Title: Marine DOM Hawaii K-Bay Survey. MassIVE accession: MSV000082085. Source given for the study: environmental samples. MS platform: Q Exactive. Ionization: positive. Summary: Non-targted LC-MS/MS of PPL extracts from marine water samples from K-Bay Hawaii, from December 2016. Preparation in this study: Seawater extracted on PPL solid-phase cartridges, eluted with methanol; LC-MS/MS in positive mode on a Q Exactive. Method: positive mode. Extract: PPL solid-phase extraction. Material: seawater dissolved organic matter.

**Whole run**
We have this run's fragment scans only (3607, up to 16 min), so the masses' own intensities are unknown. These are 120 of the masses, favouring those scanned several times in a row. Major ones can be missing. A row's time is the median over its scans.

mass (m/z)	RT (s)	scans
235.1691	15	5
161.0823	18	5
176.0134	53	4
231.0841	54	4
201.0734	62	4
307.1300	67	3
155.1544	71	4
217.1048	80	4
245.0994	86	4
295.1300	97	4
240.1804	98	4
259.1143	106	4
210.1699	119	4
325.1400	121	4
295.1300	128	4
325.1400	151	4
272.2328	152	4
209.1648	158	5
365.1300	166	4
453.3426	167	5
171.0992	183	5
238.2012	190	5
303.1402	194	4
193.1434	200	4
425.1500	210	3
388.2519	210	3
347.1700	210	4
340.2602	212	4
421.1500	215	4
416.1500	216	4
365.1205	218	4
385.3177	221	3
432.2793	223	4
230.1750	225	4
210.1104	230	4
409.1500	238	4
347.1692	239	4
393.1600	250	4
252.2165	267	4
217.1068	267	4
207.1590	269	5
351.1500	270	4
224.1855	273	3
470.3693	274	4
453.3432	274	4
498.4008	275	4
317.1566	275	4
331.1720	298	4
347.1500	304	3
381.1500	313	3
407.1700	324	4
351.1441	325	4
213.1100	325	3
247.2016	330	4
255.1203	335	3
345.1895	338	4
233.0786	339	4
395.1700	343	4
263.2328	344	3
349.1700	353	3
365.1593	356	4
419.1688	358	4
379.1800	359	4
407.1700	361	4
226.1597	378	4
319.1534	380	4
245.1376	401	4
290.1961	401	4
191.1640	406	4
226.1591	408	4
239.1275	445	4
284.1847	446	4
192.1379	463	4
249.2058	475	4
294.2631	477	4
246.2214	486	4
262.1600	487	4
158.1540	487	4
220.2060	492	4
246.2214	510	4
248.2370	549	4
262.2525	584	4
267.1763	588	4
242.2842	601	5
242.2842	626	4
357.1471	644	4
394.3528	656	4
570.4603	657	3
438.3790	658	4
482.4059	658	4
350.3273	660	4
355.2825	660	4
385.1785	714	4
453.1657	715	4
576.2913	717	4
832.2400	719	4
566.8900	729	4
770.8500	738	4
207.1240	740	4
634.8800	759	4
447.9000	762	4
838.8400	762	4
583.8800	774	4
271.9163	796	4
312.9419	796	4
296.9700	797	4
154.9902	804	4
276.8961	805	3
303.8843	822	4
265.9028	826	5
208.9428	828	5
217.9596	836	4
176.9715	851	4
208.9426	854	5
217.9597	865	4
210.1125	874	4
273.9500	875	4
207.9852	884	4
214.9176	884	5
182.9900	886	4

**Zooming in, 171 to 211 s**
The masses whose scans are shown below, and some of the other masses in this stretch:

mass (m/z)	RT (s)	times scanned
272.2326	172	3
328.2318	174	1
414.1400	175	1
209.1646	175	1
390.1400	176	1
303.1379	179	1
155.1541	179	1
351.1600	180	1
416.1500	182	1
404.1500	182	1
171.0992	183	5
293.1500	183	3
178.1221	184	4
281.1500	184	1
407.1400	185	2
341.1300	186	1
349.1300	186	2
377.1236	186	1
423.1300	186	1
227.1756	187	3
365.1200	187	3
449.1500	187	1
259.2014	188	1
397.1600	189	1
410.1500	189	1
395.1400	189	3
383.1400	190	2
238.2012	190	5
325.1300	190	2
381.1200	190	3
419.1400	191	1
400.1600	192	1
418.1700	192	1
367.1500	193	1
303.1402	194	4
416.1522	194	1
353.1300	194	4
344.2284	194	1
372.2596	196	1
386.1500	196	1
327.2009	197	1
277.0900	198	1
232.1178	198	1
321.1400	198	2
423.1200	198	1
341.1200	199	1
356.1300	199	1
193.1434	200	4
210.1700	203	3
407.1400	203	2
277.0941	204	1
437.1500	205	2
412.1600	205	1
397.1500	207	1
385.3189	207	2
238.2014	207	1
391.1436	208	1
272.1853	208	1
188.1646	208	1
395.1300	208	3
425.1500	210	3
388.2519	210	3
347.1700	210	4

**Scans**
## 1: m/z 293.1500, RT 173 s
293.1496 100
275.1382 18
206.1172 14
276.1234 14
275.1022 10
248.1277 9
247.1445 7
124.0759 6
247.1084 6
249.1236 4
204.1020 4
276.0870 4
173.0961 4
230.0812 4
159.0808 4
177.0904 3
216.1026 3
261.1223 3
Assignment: Tentative composition C15H21N2O4+. Confidence 0.83.
Assigned peaks:
293.1496 = C15H21N2O4+ (precursor)
276.1234 = C15H18NO4+ loss of NH3
275.1382 = C15H19N2O3+ loss of H2O
261.1223 = C14H17N2O3+ loss of CH4O
249.1236 = C13H17N2O3+ loss of C2H4O
248.1277 = C14H18NO3+ loss of CH3NO
247.1445 = C14H19N2O2+ loss of CH2O2
247.1084 = C13H15N2O3+ loss of C2H6O
230.0812 = C13H12NO3+
216.1026 = C13H14NO2+ loss of C2H7NO2
206.1172 = C12H16NO2+ loss of C3H5NO2
204.1020 = C12H14NO2+ loss of C3H7NO2
177.0904 = C11H13O2+ loss of C4H8N2O2
173.0961 = C12H13O+ loss of C3H8N2O3
159.0808 = C11H11O+ loss of C4H10N2O3
124.0759 = C7H10NO+ loss of C8H11NO3

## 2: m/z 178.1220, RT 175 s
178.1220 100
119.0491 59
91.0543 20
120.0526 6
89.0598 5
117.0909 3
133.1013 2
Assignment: The ion is C11H16NO+. Confidence 1.00.
Assigned peaks:
178.1220 = C11H16NO+ (precursor)
133.1013 = C10H13+ loss of CH3NO
119.0491 = C8H7O+ loss of C3H9N
91.0543 = C7H7+ loss of C4H9NO

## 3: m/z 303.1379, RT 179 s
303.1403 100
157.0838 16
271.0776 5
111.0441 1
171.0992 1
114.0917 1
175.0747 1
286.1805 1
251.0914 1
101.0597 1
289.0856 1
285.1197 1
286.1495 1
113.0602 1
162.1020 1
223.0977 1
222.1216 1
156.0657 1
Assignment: Low-mass fragments fit 162.1020 C9H12N3+, 113.0602 C6H9O2+.

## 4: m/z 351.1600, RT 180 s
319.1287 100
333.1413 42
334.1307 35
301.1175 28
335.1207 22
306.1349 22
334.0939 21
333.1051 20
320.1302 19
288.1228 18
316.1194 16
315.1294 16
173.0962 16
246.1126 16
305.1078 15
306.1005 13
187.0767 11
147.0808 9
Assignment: Unassigned.

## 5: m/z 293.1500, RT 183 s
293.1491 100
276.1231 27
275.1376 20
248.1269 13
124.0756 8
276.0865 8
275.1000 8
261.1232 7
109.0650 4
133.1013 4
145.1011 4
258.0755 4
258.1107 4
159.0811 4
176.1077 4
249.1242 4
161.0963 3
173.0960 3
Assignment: Tentative composition C15H21N2O4+. Confidence 0.85.
Assigned peaks:
293.1491 = C15H21N2O4+ (precursor)
276.1231 = C15H18NO4+ loss of NH3
275.1376 = C15H19N2O3+ loss of H2O
261.1232 = C14H17N2O3+ loss of CH4O
249.1242 = C13H17N2O3+ loss of C2H4O
248.1269 = C14H18NO3+ loss of CH3NO
176.1077 = C11H14NO+ loss of C4H7NO3
173.0960 = C12H13O+ loss of C3H8N2O3
161.0963 = C11H13O+ loss of C4H8N2O3
159.0811 = C11H11O+ loss of C4H10N2O3
145.1011 = C11H13+ loss of C4H8N2O4
133.1013 = C10H13+ loss of C5H8N2O4
124.0756 = C7H10NO+ loss of C8H11NO3
109.0650 = C7H9O+ loss of C8H12N2O3

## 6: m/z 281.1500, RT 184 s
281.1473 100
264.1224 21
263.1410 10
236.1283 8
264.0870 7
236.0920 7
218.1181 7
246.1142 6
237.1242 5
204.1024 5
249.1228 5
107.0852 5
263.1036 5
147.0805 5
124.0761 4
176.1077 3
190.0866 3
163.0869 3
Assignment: Precursor loses H2O to 263.1410, H2O + NH3 to 246.1142, CH3NO to 236.1283, C2H7N to 236.0920. Low-mass fragments fit 124.0761 C7H10NO+, 107.0852 C8H11+.

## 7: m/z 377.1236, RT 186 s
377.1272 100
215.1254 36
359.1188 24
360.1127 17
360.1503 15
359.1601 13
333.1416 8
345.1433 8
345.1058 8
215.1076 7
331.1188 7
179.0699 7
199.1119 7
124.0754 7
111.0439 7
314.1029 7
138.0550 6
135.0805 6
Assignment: Precursor loses CH2O2 to 331.1188.

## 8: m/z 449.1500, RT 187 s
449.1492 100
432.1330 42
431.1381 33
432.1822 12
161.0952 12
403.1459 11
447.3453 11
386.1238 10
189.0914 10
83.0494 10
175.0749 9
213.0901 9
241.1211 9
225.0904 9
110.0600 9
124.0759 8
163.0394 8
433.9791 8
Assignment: Precursor loses H2O to 431.1381, CH2O2 to 403.1459.

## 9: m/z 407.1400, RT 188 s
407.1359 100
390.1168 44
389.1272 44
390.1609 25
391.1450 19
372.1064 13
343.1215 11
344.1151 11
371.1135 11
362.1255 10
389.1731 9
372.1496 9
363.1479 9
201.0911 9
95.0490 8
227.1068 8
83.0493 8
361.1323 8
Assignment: Unassigned.

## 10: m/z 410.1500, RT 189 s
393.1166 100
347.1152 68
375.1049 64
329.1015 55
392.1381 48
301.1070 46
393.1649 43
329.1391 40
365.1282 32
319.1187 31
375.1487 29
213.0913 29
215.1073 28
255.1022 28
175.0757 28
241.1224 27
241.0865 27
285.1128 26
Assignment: Reads as metal adduct ion. Confidence 0.67.

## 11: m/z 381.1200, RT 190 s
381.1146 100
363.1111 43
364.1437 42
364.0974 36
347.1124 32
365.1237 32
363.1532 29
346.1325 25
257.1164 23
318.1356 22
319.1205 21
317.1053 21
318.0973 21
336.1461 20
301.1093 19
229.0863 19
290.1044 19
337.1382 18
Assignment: Precursor loses H2O to 363.1111, CH2O2 + H2O to 317.1053.

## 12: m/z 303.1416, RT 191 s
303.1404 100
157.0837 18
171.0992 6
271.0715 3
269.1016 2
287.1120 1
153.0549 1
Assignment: Tentative composition C12H24NaO7+. Confidence 0.60.
Assigned peaks:
303.1404 = C12H24NaO7+ (precursor)
287.1120 = C11H20NaO7+ loss of CH4
171.0992 = C7H16NaO3+ loss of C5H8O4
157.0837 = C6H14NaO3+ loss of C6H10O4
153.0549 = C8H9O3+

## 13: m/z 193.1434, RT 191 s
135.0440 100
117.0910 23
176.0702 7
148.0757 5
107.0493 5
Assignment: Likely formula C9H20O4 ([M+H]+, ion C9H21O4+). Some main peaks are unassigned, so the spectrum may be mixed.

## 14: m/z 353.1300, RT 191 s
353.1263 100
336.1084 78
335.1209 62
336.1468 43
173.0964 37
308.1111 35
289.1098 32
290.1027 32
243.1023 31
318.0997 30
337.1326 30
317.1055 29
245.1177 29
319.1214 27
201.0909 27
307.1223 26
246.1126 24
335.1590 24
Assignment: Precursor loses H2O to 335.1209.

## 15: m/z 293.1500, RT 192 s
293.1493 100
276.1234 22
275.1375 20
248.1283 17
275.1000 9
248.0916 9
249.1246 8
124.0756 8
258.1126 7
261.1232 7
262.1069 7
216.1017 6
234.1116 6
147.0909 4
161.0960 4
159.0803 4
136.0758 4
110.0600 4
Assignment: Likely formula C15H20N2O4 ([M+H]+, ion C15H21N2O4+). Confidence 0.81.
Chance of each structure for C15H20N2O4 [M+H]+:
Bripiodionen, CC(C)C1OC(=C2C(=O)C(CC(N)=O)N=C2O)C=CC1C, p=0.15
Fusarochromanone, CC1(C)CC(=O)c2c(ccc(C(=O)CC(N)CO)c2N)O1, p=0.04
other, p=0.81
Assigned peaks:
293.1493 = C15H21N2O4+ (precursor)
276.1234 = C15H18NO4+ loss of NH3
275.1375 = C15H19N2O3+ loss of H2O
262.1069 = C14H16NO4+ loss of CH5N
261.1232 = C14H17N2O3+ loss of CH4O
258.1126 = C15H16NO3+ loss of H2O + NH3
249.1246 = C13H17N2O3+ loss of C2H4O
248.1283 = C14H18NO3+ loss of CH3NO
248.0916 = C13H14NO4+ loss of C2H7N
234.1116 = C13H16NO3+ loss of C2H5NO
216.1017 = C13H14NO2+ loss of C2H7NO2
161.0960 = C11H13O+ loss of C4H8N2O3
159.0803 = C11H11O+ loss of C4H10N2O3
147.0909 = C9H11N2+ loss of C6H10O4
136.0758 = C8H10NO+ loss of C7H11NO3
124.0756 = C7H10NO+ loss of C8H11NO3
110.0600 = C6H8NO+ loss of C9H13NO3

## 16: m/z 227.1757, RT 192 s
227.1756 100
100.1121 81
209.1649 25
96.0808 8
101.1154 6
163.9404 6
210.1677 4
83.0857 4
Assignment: Likely formula C12H22N2O2 ([M+H]+, ion C12H23N2O2+). Confidence 0.81.
Chance of each structure for C12H22N2O2 [M+H]+:
1,8-diazacyclotetradecane-2,7-dione, O=C1CCCCC(=O)NCCCCCCN1, p=0.51
other, p=0.49
Assigned peaks:
227.1756 = C12H23N2O2+ (precursor)
209.1649 = C12H21N2O+ loss of H2O
100.1121 = C6H14N+ loss of C6H9NO2
96.0808 = C6H10N+ loss of C6H13NO2
83.0857 = C6H11+ loss of C6H12N2O2

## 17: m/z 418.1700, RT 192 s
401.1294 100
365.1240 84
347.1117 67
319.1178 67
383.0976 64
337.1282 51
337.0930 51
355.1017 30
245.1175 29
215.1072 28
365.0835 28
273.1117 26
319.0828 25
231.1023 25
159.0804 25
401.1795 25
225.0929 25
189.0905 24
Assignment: Tentative composition C18H28NO10+. Confidence 0.56.
Assigned peaks:
365.1240 = C18H21O8+ loss of 2 H2O + NH3
355.1017 = C16H19O9+
347.1117 = C18H19O7+
337.1282 = C17H21O7+
337.0930 = C16H17O8+
319.1178 = C17H19O6+
319.0828 = C16H15O7+
273.1117 = C16H17O4+
245.1175 = C15H17O3+
215.1072 = C14H15O2+
189.0905 = C12H13O2+
159.0804 = C11H11O+

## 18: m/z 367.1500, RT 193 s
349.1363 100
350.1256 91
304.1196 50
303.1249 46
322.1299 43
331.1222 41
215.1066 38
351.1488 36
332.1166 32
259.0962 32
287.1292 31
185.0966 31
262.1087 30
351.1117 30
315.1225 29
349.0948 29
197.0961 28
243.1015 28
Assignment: Precursor loses NH3 to 350.1256, CH3NO to 322.1299.

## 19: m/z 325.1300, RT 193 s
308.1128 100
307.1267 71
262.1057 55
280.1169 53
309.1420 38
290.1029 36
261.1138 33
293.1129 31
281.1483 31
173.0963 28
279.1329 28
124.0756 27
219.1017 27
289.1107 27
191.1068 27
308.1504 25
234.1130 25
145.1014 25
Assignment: Probably not a sample metabolite as such: calcium adduct ion, CaC13H26O5Na+. Confidence 0.71.

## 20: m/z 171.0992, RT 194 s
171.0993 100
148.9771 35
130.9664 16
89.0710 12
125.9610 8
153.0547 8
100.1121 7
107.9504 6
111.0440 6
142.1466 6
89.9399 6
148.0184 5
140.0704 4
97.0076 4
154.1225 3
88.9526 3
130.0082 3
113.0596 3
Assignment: No annotation.

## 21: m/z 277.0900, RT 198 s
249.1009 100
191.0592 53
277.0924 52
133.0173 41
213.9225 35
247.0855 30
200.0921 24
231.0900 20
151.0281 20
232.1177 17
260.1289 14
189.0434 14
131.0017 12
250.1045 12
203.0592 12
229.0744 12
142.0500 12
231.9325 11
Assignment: Low-mass fragments fit 142.0500 C6H8NO3+.

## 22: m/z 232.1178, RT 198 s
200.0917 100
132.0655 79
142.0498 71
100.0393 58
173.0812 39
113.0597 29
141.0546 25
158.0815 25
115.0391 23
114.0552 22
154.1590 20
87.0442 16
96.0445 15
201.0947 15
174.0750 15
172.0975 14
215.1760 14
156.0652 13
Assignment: Likely formula C10H17NO5 ([M+H]+, ion C10H18NO5+). Confidence 0.95.
Assigned peaks:
200.0917 = C9H14NO4+ loss of CH4O
174.0750 = C7H12NO4+ loss of C3H6O
173.0812 = C8H13O4+ loss of C2H5NO
172.0975 = C8H14NO3+ loss of C2H4O2
158.0815 = C7H12NO3+ loss of C3H6O2
156.0652 = C7H10NO3+ loss of C3H8O2
142.0498 = C6H8NO3+ loss of C4H10O2
141.0546 = C7H9O3+ loss of C3H9NO2
132.0655 = C5H10NO3+ loss of C5H8O2
115.0391 = C5H7O3+ loss of C5H11NO2
114.0552 = C5H8NO2+ loss of C5H10O3
113.0597 = C6H9O2+ loss of C4H9NO3
100.0393 = C4H6NO2+ loss of C6H12O3
96.0445 = C5H6NO+ loss of C5H12O4
87.0442 = C4H7O2+ loss of C6H11NO3

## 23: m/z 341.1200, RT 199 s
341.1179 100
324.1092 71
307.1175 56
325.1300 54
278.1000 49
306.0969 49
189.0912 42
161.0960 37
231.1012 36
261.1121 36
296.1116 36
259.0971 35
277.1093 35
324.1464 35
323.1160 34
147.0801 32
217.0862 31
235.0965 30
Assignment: Probably not a sample metabolite as such: calcium adduct ion, CaC14H25N2O3S+. Confidence 0.54.

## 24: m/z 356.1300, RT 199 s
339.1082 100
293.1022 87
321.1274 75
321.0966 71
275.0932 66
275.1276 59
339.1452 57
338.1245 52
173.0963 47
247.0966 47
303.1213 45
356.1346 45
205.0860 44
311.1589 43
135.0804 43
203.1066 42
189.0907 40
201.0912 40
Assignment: Reads as metal adduct ion. Confidence 0.65.

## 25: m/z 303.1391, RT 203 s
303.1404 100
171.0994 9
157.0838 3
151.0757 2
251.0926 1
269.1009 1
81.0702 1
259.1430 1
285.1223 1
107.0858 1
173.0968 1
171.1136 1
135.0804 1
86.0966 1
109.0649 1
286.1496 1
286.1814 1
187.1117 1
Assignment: Low-mass fragments fit 107.0858 C8H11+, 86.0966 C5H12N+, 81.0702 C6H9+.

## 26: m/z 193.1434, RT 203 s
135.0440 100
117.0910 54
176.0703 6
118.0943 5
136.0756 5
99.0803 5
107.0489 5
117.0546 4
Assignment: Likely formula C9H20O4 ([M+H]+, ion C9H21O4+). Some main peaks are unassigned, so the spectrum may be mixed.

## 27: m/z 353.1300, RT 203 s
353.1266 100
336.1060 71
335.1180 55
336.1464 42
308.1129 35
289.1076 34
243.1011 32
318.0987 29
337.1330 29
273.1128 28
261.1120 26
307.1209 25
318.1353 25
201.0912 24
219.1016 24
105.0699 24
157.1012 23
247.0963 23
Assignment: Low-mass fragments fit 157.1012 C12H13+, 105.0699 C8H9+.

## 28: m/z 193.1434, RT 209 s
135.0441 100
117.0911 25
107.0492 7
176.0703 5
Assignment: Likely formula C9H20O4 ([M+H]+, ion C9H21O4+). Some main peaks are unassigned, so the spectrum may be mixed.

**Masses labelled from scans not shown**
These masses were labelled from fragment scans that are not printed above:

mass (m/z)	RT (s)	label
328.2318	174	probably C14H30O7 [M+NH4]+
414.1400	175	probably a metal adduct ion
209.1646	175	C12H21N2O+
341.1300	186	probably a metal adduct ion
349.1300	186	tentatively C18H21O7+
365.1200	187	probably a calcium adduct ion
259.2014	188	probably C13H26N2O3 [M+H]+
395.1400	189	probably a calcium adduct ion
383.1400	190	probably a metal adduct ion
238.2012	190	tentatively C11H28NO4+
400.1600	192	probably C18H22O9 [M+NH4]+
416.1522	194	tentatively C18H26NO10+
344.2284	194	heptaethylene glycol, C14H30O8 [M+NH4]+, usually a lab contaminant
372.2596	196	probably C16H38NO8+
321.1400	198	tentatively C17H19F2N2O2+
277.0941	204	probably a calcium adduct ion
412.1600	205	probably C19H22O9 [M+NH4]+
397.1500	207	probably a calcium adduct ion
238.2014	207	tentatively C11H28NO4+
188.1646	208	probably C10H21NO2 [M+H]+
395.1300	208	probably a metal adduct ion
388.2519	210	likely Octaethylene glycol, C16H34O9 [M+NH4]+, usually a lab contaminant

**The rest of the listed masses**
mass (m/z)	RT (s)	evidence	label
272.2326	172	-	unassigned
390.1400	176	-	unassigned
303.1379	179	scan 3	unassigned
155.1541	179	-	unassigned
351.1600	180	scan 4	unassigned
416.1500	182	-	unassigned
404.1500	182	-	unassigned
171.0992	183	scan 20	unassigned
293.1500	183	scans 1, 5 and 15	probably C15H20N2O4 [M+H]+
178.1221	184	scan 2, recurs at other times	C11H16NO+ (perhaps background, or a peak's tail)
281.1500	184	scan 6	unassigned
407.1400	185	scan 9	unassigned
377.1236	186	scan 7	unassigned
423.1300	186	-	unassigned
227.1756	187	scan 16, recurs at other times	probably C12H22N2O2 [M+H]+ (perhaps background, or a peak's tail)
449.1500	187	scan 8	unassigned
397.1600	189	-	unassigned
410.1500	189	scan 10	probably a metal adduct ion
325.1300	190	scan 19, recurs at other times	probably a calcium adduct ion (perhaps background, or a peak's tail)
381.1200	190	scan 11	unassigned
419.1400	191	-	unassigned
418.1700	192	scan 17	tentatively C18H28NO10+
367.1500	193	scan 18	unassigned
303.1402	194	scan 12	tentatively C12H24NaO7+
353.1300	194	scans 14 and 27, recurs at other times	unassigned (perhaps background, or a peak's tail)
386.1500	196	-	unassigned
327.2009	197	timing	probably [M+H]+ of the molecule that gives 344.2284 (heptaethylene glycol), usually a lab contaminant
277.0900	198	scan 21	unassigned
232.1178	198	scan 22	probably C10H17NO5 [M+H]+
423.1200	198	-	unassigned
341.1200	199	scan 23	probably a calcium adduct ion
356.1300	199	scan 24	probably a metal adduct ion
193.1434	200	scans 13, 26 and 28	probably C9H20O4 [M+H]+ (the spectrum may be mixed)
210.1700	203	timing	probably [M+NH4]+ of the molecule that gives 193.1434 (C9H20O4)
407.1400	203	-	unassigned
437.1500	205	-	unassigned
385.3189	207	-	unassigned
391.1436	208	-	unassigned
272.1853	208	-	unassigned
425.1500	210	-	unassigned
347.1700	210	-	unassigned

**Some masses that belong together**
- At 194 s, 2 masses probably come from one molecule, heptaethylene glycol (C14H30O8), usually a lab contaminant: 344.2284 [M+NH4]+ and 327.2009 [M+H]+.
- At 200 s, 2 masses probably come from one molecule, C9H20O4: 193.1434 [M+H]+ and 210.1700 [M+NH4]+.